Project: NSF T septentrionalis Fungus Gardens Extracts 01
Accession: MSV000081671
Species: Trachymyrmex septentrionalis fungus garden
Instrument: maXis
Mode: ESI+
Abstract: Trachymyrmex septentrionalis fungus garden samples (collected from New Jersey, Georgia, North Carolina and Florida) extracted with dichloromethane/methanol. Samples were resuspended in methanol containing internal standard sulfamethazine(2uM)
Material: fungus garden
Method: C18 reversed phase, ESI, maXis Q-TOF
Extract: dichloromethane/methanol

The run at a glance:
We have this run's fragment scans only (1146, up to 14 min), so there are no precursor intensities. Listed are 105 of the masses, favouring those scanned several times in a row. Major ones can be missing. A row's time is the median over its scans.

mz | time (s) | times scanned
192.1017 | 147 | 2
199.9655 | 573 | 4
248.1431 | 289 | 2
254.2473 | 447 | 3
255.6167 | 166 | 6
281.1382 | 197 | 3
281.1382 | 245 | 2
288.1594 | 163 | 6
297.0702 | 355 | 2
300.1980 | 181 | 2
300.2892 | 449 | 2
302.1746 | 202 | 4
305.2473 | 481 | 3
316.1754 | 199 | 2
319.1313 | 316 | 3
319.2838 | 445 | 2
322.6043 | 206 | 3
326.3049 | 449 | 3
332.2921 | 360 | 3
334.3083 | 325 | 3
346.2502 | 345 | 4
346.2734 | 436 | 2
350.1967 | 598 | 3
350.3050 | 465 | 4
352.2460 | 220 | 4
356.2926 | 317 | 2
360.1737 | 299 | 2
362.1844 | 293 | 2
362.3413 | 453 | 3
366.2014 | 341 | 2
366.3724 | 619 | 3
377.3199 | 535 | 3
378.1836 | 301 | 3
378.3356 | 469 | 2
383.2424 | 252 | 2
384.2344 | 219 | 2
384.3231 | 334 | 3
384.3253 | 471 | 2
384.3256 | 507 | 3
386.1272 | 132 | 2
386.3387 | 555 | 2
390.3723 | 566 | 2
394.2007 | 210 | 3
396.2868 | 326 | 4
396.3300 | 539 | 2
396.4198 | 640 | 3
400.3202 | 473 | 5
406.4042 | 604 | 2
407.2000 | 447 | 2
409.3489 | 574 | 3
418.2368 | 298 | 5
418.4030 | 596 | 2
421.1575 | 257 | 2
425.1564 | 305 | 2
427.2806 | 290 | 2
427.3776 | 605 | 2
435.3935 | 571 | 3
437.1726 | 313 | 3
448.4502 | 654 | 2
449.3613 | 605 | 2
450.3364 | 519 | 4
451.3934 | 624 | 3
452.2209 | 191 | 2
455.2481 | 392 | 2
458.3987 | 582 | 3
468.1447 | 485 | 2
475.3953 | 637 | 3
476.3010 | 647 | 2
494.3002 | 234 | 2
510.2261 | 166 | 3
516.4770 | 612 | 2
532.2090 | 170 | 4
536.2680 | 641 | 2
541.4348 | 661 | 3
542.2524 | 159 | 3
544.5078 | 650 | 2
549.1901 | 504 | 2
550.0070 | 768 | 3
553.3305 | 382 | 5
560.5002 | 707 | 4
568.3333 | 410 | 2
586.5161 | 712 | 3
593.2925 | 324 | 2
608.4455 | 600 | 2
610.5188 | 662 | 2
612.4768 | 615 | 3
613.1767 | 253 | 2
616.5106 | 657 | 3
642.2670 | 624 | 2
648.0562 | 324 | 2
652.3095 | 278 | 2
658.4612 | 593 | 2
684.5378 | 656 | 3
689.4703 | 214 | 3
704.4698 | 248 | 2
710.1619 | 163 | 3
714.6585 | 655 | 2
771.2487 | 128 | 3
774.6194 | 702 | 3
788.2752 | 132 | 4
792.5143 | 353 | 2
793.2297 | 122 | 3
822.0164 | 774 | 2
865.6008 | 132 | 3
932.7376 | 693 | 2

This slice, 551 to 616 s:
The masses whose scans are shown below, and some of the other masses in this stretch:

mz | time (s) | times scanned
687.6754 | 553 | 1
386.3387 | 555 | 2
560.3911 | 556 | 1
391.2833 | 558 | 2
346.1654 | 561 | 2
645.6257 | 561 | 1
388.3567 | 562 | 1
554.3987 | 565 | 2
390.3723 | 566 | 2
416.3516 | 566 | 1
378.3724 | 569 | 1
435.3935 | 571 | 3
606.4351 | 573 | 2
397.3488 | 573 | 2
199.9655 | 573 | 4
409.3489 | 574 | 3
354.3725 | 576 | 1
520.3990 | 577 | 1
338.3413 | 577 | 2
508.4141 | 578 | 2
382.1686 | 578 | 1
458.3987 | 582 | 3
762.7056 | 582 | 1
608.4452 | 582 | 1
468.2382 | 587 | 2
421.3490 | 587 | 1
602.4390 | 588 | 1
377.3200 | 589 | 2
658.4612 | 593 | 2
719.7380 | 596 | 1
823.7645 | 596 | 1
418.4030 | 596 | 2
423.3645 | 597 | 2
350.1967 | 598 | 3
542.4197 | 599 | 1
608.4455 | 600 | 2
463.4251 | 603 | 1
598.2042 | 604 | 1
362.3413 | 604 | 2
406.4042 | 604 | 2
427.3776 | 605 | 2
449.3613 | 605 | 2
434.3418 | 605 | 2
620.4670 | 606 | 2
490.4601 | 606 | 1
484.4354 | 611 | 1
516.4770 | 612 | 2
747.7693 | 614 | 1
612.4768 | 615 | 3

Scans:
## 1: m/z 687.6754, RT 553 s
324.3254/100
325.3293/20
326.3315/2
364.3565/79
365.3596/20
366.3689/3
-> Ranked ion formulas (unconfirmed): C45H87N2O2+ 0.58. Assuming C45H87N2O2+: assigned ions: 364.3565 C24H46NO+, 324.3254 C21H42NO+.

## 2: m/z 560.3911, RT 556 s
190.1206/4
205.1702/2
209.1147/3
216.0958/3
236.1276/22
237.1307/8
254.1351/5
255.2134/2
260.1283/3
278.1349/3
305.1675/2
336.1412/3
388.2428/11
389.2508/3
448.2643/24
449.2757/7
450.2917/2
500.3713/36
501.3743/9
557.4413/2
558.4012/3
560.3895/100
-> Likely formula C31H55NO6 ([M+Na]+, ion C31H55NNaO6+). (p = 0.79).
Peak formulas, by exact mass: 190.1206 = C10H17NNaO+ | 209.1147 = C10H18NaO3+ | 236.1276 = C13H18NO3+ | 254.1351 = C11H21NNaO4+ | 260.1283 = C15H18NO3+ | 278.1349 = C13H21NNaO4+ | 336.1412 = C15H23NNaO6+ | 449.2757 = C23H40NNaO6+• | 500.3713 = C29H51NNaO4+ (C2H4O2 lost) | 560.3895 = C31H55NNaO6+ (precursor)

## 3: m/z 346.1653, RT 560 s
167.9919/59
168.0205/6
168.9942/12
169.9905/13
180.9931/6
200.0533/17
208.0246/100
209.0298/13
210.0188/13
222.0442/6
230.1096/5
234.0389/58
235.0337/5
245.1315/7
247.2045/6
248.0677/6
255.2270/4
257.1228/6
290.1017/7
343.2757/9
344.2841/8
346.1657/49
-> Ranked ion formulas (unconfirmed): C19H24NO5+ 0.49.

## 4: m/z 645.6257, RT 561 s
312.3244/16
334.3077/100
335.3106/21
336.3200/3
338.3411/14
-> Tentative composition C40H82N2NaO2+. (p = 0.68). Class: Fatty Acyls.
Peak formulas, by exact mass: 312.3244 = C20H42NO+ | 334.3077 = C20H41NNaO+ | 338.3411 = C22H44NO+

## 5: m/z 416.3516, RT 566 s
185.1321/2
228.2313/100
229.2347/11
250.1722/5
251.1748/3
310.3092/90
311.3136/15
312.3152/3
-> Tentative composition C27H46NO2+. (p = 0.85).
Peak formulas, by exact mass: 228.2313 = C14H30NO+ | 310.3092 = C20H40NO+

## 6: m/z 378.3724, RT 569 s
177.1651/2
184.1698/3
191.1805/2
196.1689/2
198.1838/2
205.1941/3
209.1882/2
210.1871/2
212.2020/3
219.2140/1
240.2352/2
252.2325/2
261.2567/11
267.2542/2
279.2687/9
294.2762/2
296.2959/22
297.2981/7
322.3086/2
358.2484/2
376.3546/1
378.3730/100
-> Likely formula C25H47NO ([M+H]+, ion C25H48NO+). (p = 0.91).
Peak formulas, by exact mass: 184.1698 = C11H22NO+ | 196.1689 = C12H22NO+ | 205.1941 = C15H25+ | 252.2325 = C16H30NO+ | 261.2567 = C19H33+ | 279.2687 = C19H35O+ (C6H13N lost) | 296.2959 = C19H38NO+ (C6H10 lost) | 322.3086 = C21H40NO+ (C4H8 lost) | 378.3730 = C25H48NO+ (precursor)

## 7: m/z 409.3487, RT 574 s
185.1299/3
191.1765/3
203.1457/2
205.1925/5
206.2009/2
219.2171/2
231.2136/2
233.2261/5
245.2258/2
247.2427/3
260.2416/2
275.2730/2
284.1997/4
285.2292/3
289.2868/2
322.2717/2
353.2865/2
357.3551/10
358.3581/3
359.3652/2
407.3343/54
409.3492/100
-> Ranked ion formulas (unconfirmed): C26H49OS+ 0.51. Assuming C26H49OS+: assigned product ions: 359.3652 C26H47+, 275.2730 C20H35+, 247.2427 C18H31+, 245.2258 C18H29+, 233.2261 C17H29+, 231.2136 C14H31S+, 203.1457 C11H23OS+.

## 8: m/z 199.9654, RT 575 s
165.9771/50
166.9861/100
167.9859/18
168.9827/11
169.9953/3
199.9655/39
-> Likely formula C7H5NS3 ([M+H]+, ion C7H6NS3+). (p = 1.00).
Structure candidates for C7H5NS3 [M+H]+, most likely first: 2-(disulfanyl)-1,3-benzothiazole, SSc1nc2ccccc2s1: 0.38 | something else: 0.62
Peak formulas, by exact mass: 165.9771 = C7H4NS2+ (H2S lost) | 166.9861 = C7H5NS2+• | 199.9655 = C7H6NS3+ (precursor)

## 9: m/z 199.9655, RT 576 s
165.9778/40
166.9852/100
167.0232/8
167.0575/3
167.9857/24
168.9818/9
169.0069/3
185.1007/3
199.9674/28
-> Likely formula C7H5NS3 ([M+H]+, ion C7H6NS3+). (p = 0.99).
Structure candidates for C7H5NS3 [M+H]+, most likely first: 2-(disulfanyl)-1,3-benzothiazole, SSc1nc2ccccc2s1: 0.38 | something else: 0.62
Peak formulas, by exact mass: 165.9778 = C7H4NS2+ (H2S lost) | 166.9852 = C7H5NS2+• | 199.9674 = C7H6NS3+ (precursor)

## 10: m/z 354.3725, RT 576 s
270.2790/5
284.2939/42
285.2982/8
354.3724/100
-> Likely formula C23H47NO ([M+H]+, ion C23H48NO+). (p = 0.98).
Peak formulas, by exact mass: 270.2790 = C17H36NO+ (C6H12 lost) | 284.2939 = C18H38NO+ (C5H10 lost) | 354.3724 = C23H48NO+ (precursor)

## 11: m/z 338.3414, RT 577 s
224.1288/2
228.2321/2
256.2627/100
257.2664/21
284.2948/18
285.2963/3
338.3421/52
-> Likely formula C22H43NO ([M+H]+, ion C22H44NO+). (p = 0.92).
Structure candidates for C22H43NO [M+H]+, most likely first: N-cyclohexylhexadecanamide, CCCCCCCCCCCCCCCC(=O)NC1CCCCC1: 0.34 | something else: 0.66
Peak formulas, by exact mass: 256.2627 = C16H34NO+ (C6H10 lost) | 284.2948 = C18H38NO+ (C4H6 lost) | 338.3421 = C22H44NO+ (precursor)

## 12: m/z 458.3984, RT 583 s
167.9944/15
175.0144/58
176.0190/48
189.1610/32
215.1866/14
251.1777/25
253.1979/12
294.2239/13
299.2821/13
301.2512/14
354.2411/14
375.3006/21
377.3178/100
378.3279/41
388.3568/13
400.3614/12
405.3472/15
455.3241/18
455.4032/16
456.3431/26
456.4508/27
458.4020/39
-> Tentative composition C30H52NO2+. Much of the strong signal is not assigned to this ion.

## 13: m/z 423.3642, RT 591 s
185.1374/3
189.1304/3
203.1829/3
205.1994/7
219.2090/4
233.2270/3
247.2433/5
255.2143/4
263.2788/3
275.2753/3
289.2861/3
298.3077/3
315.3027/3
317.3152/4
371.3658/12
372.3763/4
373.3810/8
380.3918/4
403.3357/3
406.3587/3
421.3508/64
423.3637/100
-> Tentative composition C30H47O+. A better scan would help confirm this.

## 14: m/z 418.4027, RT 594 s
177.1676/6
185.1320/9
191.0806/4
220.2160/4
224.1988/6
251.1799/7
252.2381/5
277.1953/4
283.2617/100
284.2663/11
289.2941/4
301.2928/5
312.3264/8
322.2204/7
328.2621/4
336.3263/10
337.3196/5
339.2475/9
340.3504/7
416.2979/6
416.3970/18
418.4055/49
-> Tentative composition C28H52NO+. A better scan would help confirm this. Much of the strong signal is not assigned to this ion.

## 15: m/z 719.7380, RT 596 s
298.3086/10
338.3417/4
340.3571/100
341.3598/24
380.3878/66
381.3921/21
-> Tentative composition C47H95N2O2+. (p = 0.62).
Structure candidates for C47H94N2O2 [M+H]+, most likely first: N-[1-(docosanoylamino)propyl]docosanamide, CCCCCCCCCCCCCCCCCCCCCC(=O)NC(CC)NC(=O)CCCCCCCCCCCCCCCCCCCCC: 0.36 | something else: 0.64
Peak formulas, by exact mass: 338.3417 = C22H44NO+ | 340.3571 = C22H46NO+ | 380.3878 = C25H50NO+

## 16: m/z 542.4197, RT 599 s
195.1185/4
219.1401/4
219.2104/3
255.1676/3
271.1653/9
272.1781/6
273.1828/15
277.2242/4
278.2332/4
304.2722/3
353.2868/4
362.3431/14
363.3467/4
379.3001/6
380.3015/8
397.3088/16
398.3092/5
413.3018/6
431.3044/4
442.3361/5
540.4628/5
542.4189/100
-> Tentative composition C34H56NO4+.

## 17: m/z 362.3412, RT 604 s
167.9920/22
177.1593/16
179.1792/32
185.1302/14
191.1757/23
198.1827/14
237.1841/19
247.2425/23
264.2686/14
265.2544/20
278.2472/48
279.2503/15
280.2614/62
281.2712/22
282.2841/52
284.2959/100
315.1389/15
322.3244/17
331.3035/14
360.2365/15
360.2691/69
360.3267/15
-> Tentative composition C24H44NO+.

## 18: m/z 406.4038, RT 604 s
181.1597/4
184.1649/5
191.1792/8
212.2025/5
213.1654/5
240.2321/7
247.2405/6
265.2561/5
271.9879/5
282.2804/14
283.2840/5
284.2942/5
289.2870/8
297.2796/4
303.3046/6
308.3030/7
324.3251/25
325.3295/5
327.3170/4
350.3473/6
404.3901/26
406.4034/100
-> Tentative composition C27H52NO+.

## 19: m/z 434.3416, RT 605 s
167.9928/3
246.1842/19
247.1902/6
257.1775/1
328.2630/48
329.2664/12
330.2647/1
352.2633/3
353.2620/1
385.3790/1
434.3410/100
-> Ranked ion formulas (unconfirmed): C30H44NO+ 0.82. Top candidate: [M+H]+ of C30H43NO. Assuming C30H44NO+: assigned ions: 352.2633 C24H34NO+, 328.2630 C22H34NO+, 246.1842 C16H24NO+.

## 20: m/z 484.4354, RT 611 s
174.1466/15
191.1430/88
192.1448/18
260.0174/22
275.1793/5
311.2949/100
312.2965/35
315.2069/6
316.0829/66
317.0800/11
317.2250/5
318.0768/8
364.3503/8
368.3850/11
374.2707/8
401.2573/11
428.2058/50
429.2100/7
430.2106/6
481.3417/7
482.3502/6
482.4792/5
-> Composition C29H58NO4+; not identified further.

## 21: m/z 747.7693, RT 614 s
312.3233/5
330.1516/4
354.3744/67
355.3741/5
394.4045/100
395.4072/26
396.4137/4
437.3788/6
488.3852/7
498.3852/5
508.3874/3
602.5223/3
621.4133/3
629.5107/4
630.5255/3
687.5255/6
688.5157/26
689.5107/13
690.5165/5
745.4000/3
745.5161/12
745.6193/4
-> Ranked ion formulas (unconfirmed): C49H99N2O2+ 0.14.

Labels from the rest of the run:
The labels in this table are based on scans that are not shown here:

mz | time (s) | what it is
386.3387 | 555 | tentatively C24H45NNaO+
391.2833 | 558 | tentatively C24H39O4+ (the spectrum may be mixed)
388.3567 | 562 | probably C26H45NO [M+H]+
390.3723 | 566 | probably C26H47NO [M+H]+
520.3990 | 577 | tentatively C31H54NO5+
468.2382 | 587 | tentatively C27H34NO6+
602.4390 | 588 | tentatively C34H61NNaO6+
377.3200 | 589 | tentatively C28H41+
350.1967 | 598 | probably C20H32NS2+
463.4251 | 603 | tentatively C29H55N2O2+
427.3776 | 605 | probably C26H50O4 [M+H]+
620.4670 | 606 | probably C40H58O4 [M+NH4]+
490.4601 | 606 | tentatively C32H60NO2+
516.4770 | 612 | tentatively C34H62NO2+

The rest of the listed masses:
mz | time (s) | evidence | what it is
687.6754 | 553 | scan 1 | unknown
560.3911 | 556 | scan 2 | probably C31H55NO6 [M+Na]+
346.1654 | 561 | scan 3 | unknown
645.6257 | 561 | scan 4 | tentatively C40H82N2NaO2+
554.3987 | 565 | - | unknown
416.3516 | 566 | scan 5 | tentatively C27H46NO2+
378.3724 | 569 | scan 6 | probably C25H47NO [M+H]+
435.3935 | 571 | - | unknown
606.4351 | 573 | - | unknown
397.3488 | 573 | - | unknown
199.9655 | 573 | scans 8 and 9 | probably C7H5NS3 [M+H]+
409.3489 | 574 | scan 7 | unknown
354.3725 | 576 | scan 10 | probably C23H47NO [M+H]+
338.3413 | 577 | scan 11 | probably C22H43NO [M+H]+
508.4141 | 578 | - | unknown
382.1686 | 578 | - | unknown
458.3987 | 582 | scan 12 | tentatively C30H52NO2+ (the spectrum may be mixed)
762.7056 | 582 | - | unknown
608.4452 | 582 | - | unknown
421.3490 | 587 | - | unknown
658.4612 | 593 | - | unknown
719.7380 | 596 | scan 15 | tentatively C47H95N2O2+
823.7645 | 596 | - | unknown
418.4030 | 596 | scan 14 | tentatively C28H52NO+ (the spectrum may be mixed)
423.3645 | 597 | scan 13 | tentatively C30H47O+
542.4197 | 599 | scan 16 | tentatively C34H56NO4+
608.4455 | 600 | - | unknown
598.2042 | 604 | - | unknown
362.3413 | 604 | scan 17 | tentatively C24H44NO+
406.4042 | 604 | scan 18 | tentatively C27H52NO+
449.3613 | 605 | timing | probably [M+Na]+ of the molecule that gives 427.3776 (C26H50O4)
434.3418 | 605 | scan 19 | unknown
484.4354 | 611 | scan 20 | probably C29H58NO4+
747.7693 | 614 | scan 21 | unknown
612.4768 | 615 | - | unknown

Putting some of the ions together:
- At 605 s, 2 masses probably come from one molecule, C26H50O4: 427.3776 [M+H]+ and 449.3613 [M+Na]+.